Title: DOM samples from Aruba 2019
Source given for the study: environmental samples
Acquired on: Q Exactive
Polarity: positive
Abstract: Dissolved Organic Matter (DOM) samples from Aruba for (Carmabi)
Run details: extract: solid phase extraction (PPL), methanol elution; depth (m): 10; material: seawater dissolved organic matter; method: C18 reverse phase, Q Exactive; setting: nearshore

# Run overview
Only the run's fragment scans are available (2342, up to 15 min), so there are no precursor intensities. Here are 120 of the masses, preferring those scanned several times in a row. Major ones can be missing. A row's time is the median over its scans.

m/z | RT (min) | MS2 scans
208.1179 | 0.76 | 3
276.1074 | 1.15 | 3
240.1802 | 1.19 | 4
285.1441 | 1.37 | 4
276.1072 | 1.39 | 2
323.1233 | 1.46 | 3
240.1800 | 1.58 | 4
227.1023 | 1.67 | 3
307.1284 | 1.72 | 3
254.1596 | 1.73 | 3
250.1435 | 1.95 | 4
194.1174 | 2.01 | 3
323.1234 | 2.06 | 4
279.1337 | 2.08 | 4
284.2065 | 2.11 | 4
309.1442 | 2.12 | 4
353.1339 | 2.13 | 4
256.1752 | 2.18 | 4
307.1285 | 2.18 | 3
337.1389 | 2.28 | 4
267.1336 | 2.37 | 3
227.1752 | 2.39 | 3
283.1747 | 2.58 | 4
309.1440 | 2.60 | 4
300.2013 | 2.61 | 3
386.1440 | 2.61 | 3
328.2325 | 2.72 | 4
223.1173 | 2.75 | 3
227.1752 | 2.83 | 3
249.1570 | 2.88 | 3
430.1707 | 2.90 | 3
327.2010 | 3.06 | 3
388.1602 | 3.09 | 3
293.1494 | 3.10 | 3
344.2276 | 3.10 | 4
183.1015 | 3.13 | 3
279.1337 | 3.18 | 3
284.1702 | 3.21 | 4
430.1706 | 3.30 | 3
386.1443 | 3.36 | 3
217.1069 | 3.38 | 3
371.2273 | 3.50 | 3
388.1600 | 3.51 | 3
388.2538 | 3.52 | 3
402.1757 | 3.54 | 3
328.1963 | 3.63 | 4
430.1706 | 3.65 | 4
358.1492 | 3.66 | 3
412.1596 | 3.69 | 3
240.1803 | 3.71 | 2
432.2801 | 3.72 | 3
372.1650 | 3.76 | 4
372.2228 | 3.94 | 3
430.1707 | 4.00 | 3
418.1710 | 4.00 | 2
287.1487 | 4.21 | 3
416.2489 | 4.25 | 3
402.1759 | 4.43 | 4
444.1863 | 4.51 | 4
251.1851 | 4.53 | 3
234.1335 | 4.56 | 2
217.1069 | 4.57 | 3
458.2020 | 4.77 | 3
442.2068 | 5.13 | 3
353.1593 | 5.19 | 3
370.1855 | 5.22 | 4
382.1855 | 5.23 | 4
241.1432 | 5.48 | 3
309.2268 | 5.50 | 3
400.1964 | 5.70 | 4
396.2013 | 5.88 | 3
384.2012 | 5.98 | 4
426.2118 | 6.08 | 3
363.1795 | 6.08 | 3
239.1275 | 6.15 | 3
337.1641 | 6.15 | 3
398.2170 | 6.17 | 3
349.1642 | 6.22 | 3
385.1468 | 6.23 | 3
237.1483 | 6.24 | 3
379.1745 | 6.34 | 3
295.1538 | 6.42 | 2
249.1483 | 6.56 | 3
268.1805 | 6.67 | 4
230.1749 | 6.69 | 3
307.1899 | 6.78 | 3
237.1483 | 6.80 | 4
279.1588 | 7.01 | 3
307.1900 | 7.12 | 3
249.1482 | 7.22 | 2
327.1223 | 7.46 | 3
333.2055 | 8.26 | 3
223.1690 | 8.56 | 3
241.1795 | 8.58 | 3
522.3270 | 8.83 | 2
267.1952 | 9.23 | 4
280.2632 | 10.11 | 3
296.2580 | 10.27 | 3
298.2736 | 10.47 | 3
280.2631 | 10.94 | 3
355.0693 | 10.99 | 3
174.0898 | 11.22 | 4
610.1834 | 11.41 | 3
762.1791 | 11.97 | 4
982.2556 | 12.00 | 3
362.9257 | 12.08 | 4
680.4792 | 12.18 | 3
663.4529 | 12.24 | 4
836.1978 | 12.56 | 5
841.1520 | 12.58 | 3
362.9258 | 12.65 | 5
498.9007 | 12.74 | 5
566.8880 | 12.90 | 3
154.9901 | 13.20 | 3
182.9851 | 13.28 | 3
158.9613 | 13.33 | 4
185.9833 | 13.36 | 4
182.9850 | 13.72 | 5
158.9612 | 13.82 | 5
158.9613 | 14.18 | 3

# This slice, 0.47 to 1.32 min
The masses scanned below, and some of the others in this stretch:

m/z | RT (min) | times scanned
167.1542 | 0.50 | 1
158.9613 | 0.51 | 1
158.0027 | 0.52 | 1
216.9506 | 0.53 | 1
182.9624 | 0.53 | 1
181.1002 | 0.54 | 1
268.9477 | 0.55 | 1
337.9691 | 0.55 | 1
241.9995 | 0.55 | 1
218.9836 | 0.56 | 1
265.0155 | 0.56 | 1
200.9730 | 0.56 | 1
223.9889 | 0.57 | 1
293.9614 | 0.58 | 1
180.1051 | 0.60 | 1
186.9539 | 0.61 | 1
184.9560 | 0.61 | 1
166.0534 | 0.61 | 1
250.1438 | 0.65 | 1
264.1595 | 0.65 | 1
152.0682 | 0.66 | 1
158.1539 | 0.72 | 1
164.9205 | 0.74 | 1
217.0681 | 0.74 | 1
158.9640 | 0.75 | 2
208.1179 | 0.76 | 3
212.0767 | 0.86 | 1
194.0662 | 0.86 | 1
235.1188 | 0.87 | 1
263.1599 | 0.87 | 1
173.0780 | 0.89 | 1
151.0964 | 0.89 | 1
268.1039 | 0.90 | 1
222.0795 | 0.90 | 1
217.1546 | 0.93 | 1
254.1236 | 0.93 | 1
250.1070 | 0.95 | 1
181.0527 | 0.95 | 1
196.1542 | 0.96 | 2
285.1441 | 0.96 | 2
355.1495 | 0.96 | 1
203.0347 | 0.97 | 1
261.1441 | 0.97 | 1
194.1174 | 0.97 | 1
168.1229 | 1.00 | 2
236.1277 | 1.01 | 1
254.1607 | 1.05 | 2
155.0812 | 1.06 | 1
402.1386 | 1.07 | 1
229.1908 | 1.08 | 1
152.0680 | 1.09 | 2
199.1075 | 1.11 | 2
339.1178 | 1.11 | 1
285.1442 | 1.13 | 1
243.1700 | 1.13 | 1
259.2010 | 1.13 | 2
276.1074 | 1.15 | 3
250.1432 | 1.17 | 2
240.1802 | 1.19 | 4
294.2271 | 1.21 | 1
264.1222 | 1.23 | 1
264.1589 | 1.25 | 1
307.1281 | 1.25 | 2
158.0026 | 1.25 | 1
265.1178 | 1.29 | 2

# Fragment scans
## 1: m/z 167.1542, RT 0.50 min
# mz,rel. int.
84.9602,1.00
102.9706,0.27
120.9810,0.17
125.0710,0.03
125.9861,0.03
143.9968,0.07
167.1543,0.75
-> Tentative composition C10H19N2+. The call may need more than this one scan. Much of the strong signal is not assigned to this ion.

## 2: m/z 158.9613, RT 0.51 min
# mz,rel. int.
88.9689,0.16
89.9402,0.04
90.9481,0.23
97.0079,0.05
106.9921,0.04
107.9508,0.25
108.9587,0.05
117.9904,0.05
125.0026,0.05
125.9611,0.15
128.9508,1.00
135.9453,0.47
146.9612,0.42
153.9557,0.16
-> Reads as inorganic or metal-containing ion.

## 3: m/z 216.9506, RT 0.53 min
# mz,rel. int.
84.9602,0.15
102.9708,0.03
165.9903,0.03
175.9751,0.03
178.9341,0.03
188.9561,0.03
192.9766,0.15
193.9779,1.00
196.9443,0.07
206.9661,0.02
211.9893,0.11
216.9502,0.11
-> Reads as inorganic or metal-containing ion.

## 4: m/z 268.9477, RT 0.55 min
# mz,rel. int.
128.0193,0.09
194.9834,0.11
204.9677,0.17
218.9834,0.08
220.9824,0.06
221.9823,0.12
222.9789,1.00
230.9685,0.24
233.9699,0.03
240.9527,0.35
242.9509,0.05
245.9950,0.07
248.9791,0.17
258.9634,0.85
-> Reads as inorganic or metal-containing ion.

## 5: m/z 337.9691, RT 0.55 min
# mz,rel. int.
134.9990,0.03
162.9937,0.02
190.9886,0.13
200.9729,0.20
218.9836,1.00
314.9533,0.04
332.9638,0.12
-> Reads as inorganic or metal-containing ion.

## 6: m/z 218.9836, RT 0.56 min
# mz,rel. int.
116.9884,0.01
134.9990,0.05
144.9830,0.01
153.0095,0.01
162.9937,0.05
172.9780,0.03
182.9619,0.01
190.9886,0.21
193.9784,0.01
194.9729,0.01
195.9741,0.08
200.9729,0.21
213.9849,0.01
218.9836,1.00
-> Reads as inorganic or metal-containing ion.

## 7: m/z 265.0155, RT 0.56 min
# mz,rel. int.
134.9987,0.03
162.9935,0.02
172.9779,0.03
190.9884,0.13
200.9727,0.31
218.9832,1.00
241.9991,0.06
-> Reads as metal adduct ion.

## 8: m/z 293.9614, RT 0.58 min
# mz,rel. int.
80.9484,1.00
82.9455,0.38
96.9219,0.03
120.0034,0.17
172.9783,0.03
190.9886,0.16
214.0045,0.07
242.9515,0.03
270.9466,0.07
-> Reads as inorganic or metal-containing ion.

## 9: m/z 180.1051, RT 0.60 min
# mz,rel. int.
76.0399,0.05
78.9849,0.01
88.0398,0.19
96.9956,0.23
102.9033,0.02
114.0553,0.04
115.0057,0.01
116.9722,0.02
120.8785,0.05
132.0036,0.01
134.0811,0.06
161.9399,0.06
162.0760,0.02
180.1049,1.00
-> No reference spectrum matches. No confident formula. By mass alone: 76.0399 C2H6NO2+.

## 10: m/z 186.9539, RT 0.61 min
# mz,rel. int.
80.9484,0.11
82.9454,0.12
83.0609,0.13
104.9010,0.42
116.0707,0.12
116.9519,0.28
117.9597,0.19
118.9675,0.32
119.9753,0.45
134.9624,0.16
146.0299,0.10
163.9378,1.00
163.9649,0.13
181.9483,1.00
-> Reads as inorganic or metal-containing ion.

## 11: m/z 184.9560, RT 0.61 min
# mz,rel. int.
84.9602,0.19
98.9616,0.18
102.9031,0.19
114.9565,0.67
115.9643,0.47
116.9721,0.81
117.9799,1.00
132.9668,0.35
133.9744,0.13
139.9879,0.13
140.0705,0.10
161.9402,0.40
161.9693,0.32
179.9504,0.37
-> Reads as inorganic or metal-containing ion.

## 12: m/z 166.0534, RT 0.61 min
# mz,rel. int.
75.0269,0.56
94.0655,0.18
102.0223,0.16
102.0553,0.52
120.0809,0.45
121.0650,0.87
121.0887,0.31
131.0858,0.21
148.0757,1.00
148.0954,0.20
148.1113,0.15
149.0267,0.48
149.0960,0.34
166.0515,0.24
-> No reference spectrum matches. No confident formula. Mass differences fit NH3 to 149.0267. By mass alone: 131.0858 C10H11+, 102.0553 C4H8NO2+.

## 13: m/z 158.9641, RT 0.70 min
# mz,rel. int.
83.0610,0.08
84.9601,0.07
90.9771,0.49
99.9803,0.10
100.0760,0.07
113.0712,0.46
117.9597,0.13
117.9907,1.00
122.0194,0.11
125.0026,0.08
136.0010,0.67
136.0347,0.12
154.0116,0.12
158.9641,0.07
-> Reads as salt cluster ion.

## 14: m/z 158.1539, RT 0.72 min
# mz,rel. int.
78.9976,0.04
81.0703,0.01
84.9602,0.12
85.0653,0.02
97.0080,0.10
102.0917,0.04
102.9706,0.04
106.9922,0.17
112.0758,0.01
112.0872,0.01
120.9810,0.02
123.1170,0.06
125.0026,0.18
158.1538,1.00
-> Tentative composition C9H20NO+. This scan alone may not settle the call.

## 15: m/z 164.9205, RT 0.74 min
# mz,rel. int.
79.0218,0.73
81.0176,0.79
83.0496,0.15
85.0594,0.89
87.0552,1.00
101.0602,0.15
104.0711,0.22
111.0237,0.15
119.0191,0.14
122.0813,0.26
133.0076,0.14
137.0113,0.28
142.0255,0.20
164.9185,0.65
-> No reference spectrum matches. No confident formula.

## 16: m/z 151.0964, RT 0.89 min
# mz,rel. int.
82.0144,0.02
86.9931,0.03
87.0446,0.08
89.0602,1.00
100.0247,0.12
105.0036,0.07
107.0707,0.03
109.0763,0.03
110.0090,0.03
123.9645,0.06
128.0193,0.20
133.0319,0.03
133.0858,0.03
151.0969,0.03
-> [M+H]+ of C6H14O4, probably Triethylene glycol, OCCOCCOCCO. Likely class: Organooxygen compounds.
Possible structures for C6H14O4 [M+H]+ (probability): Triethylene glycol, OCCOCCOCCO, p=0.80; other, p=0.20
Peaks: 87.0446: C4H7O2+; 89.0602: C4H9O2+ (*CCOCCO); 151.0969: C6H15O4+ precursor

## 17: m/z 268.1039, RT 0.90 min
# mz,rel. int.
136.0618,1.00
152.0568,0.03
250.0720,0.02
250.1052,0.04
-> [M+H]+ of C10H13N5O4, probably Adenosine, Nc1ncnc2c1ncn2C1OC(CO)C(O)C1O. Likely class: Purine nucleosides.
Possible structures for C10H13N5O4 [M+H]+ (probability): Adenosine, Nc1ncnc2c1ncn2C1OC(CO)C(O)C1O, p=0.72; other, p=0.28
Peaks: 136.0618: C5H6N5+ protonated adenine

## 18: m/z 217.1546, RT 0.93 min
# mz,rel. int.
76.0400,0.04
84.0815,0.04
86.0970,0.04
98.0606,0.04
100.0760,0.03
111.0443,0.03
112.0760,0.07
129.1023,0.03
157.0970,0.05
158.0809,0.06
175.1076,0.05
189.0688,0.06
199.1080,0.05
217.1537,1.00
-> Tentative composition C10H21N2O3+. This scan alone may not settle the call.
Peaks: 76.0400: C2H6NO2+; 84.0815: C5H10N+; 86.0970: C5H12N+; 98.0606: C5H8NO+; 100.0760: C5H10NO+; 111.0443: C6H7O2+; 112.0760: C6H10NO+; 129.1023: C6H13N2O+; 157.0970: C7H13N2O2+; 158.0809: C7H12NO3+; 175.1076: C7H15N2O3+; 217.1537: C10H21N2O3+ precursor

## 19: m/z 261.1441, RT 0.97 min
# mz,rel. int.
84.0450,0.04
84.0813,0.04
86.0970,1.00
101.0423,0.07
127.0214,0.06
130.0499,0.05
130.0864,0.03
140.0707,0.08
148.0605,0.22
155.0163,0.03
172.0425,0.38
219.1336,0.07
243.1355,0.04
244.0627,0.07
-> [M+H]+ of C11H20N2O5; a weak lead is Isoleucylglutamate, CCC(C)C(N)C(=O)NC(CCC(=O)O)C(=O)O or something close to it. Likely class: Carboxylic acids and derivatives.
Peaks: 84.0813: C5H10N+; 86.0970: C5H12N+; 130.0499: C5H8NO3+; 140.0707: C7H10NO2+; 148.0605: C5H10NO4+; 219.1336: C9H19N2O4+

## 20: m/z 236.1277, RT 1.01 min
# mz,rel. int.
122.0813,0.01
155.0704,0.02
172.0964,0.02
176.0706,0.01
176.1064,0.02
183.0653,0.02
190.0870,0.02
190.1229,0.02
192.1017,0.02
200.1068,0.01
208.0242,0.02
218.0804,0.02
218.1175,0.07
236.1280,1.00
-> Likely formula C13H17NO3 ([M+H]+, ion C13H18NO3+).
Possible structures for C13H17NO3 [M+H]+ (probability): Virosine B, O=C1C=C2CC3C(O)CC2(O1)C1CCCCN31, p=0.07; CC(=O)CC(C)NC(C(=O)O)c1ccccc1, p=0.04; other, p=0.89
Peaks: 122.0813: C4H12NO3+; 155.0704: C8H11O3+; 172.0964: C8H14NO3+; 176.0706: C10H10NO2+; 176.1064: C11H14NO+; 190.0870: C11H12NO2+; 190.1229: C12H16NO+; 192.1017: C11H14NO2+; 200.1068: C13H14NO+; 218.1175: C13H16NO2+; 236.1280: C13H18NO3+ precursor

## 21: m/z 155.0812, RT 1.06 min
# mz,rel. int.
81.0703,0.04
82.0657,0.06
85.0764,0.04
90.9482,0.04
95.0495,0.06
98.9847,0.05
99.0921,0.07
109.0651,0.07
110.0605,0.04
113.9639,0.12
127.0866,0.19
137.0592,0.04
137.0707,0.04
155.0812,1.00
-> Ion formula C7H11N2O2+; adduct and structure open.
Peaks: 81.0703: C6H9+; 82.0657: C5H8N+; 85.0764: C4H9N2+; 95.0495: C6H7O+; 99.0921: C5H11N2+; 110.0605: C6H8NO+; 127.0866: C6H11N2O+; 137.0707: C7H9N2O+; 155.0812: C7H11N2O2+ precursor

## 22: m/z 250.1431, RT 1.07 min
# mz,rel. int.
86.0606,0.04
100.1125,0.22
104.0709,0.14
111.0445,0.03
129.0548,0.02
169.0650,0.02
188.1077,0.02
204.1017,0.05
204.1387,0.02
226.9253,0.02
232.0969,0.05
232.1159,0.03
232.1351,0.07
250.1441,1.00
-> Ion formula C14H20NO3+; adduct and structure open.
Peaks: 86.0606: C4H8NO+; 100.1125: C6H14N+; 104.0709: C4H10NO2+; 111.0445: C6H7O2+; 129.0548: C6H9O3+; 169.0650: C12H9O+; 188.1077: C12H14NO+; 204.1017: C12H14NO2+; 204.1387: C13H18NO+; 250.1441: C14H20NO3+ precursor

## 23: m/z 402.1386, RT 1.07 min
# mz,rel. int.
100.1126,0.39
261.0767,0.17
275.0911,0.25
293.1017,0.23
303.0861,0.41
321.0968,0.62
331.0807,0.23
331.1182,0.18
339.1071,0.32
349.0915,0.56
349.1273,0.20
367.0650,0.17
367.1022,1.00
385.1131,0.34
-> Ion formula C17H24NO10+; adduct and structure open.
Peaks: 261.0767: C14H13O5+; 275.0911: C15H15O5+; 293.1017: C15H17O6+; 303.0861: C16H15O6+; 321.0968: C16H17O7+; 331.0807: C17H15O7+; 339.1071: C16H19O8+; 349.0915: C17H17O8+; 367.1022: C17H19O9+; 385.1131: C17H21O10+

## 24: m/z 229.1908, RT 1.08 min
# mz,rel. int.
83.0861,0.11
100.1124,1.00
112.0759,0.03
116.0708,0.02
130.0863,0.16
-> Likely formula C12H24N2O2 ([M+H]+, ion C12H25N2O2+).
Peaks: 83.0861: C6H11+; 100.1124: C6H14N+; 130.0863: C6H12NO2+

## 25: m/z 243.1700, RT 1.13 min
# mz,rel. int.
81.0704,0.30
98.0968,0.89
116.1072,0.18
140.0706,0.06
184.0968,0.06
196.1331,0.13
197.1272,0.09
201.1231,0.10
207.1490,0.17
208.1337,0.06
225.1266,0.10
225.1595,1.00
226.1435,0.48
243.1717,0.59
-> Ion formula C12H23N2O3+; adduct and structure open.
Peaks: 81.0704: C6H9+; 98.0968: C6H12N+; 116.1072: C6H14NO+; 140.0706: C7H10NO2+; 184.0968: C9H14NO3+; 196.1331: C11H18NO2+; 201.1231: C9H17N2O3+; 207.1490: C12H19N2O+; 208.1337: C12H18NO2+; 225.1595: C12H21N2O2+; 226.1435: C12H20NO3+; 243.1717: C12H23N2O3+ precursor

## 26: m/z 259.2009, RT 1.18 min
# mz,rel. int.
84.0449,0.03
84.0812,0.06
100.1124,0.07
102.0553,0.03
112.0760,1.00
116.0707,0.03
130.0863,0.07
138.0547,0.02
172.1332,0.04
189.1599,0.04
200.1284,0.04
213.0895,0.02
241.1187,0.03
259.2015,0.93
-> Ion formula C13H27N2O3+; adduct and structure open.
Peaks: 84.0812: C5H10N+; 100.1124: C6H14N+; 112.0760: C6H10NO+; 130.0863: C6H12NO2+; 172.1332: C9H18NO2+; 200.1284: C10H18NO3+; 259.2015: C13H27N2O3+ precursor

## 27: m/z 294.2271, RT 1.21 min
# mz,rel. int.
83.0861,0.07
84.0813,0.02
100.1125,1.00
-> Likely formula C14H31NO5 ([M+H]+, ion C14H32NO5+). Likely class: Organooxygen compounds.
Possible structures for C14H31NO5 [M+H]+ (probability): NCCCCCCOCCOCCOCCOCCO (in silico), p=0.14; other, p=0.86
Peaks: 83.0861: C6H11+; 100.1125: C6H14N+

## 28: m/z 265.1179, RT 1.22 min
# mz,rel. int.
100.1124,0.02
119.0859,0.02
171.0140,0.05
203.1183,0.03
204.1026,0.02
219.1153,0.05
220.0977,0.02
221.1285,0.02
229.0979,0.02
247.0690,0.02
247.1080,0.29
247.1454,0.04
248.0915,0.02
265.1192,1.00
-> Ion formula C13H17N2O4+; adduct and structure open.
Peaks: 119.0859: C9H11+; 203.1183: C12H15N2O+; 204.1026: C12H14NO2+; 220.0977: C12H14NO3+; 221.1285: C12H17N2O2+; 229.0979: C13H13N2O2+; 247.1080: C13H15N2O3+; 248.0915: C13H14NO4+; 265.1192: C13H17N2O4+ precursor

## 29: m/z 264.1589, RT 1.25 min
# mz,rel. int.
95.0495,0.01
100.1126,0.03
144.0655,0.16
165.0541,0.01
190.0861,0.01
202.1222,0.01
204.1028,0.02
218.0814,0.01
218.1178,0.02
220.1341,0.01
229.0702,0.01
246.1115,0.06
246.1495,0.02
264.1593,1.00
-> Tentative composition C15H22NO3+.
Peaks: 95.0495: C6H7O+; 100.1126: C6H14N+; 144.0655: C6H10NO3+; 165.0541: C9H9O3+; 190.0861: C11H12NO2+; 202.1222: C13H16NO+; 204.1028: C12H14NO2+; 218.1178: C13H16NO2+; 220.1341: C13H18NO2+; 246.1495: C15H20NO2+; 264.1593: C15H22NO3+ precursor

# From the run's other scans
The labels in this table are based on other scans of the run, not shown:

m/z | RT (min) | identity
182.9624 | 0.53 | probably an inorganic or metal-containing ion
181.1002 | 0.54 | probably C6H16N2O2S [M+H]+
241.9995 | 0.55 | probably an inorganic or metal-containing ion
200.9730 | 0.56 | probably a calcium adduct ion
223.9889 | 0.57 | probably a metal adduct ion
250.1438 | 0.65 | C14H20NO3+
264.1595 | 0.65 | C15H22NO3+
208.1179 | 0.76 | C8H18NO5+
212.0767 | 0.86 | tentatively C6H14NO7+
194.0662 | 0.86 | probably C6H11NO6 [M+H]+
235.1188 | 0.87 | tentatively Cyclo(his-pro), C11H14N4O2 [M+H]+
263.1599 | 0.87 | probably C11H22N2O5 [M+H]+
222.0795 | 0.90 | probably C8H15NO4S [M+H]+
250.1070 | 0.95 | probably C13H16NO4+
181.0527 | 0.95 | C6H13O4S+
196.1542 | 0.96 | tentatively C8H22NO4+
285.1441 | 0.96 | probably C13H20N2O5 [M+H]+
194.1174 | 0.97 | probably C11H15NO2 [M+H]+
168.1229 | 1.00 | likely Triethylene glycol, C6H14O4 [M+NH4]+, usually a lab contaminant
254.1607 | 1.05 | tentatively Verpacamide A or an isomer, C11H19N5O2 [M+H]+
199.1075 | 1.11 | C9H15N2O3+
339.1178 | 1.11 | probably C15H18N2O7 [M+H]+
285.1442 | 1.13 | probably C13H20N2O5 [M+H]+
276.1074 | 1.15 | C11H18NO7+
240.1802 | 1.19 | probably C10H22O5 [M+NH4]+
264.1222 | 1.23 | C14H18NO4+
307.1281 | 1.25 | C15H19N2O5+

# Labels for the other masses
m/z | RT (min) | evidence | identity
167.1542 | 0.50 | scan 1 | tentatively C10H19N2+ (the spectrum may be mixed)
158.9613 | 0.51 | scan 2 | probably an inorganic or metal-containing ion
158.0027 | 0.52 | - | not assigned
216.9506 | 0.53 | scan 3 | probably an inorganic or metal-containing ion
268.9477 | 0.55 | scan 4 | probably an inorganic or metal-containing ion
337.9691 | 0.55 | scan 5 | probably an inorganic or metal-containing ion
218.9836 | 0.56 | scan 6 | probably an inorganic or metal-containing ion
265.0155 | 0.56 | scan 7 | probably a metal adduct ion
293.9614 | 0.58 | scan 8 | probably an inorganic or metal-containing ion
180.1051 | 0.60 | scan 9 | not assigned
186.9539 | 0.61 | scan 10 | probably an inorganic or metal-containing ion
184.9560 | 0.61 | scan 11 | probably an inorganic or metal-containing ion
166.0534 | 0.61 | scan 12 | not assigned
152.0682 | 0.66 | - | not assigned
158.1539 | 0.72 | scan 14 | tentatively C9H20NO+
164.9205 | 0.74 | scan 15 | not assigned
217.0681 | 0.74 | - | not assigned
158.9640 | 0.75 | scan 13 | probably a salt cluster ion
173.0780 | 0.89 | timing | probably [M+Na]+ of the molecule that gives 151.0964 (likely Triethylene glycol), usually a lab contaminant
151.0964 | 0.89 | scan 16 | likely Triethylene glycol, C6H14O4 [M+H]+, usually a lab contaminant
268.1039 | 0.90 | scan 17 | likely Adenosine, C10H13N5O4 [M+H]+
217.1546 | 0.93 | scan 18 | tentatively C10H21N2O3+
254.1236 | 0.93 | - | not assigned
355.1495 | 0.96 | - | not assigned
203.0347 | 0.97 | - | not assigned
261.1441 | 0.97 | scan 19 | tentatively Isoleucylglutamate or an isomer, C11H20N2O5 [M+H]+
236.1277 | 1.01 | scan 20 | probably C13H17NO3 [M+H]+
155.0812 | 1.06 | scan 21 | C7H11N2O2+
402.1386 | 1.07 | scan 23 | C17H24NO10+
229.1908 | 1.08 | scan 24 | probably C12H24N2O2 [M+H]+
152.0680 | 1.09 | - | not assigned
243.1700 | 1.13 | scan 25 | C12H23N2O3+
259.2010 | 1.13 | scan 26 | C13H27N2O3+
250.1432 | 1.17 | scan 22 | C14H20NO3+
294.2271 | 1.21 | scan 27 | probably C14H31NO5 [M+H]+
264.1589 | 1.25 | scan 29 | tentatively C15H22NO3+
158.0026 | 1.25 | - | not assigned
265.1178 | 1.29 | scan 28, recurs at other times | C13H17N2O4+ (perhaps background, or a peak's tail)

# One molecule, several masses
- At 0.89 min, 2 masses probably come from one molecule, likely Triethylene glycol (C6H14O4), usually a lab contaminant: 151.0964 [M+H]+ and 173.0780 [M+Na]+.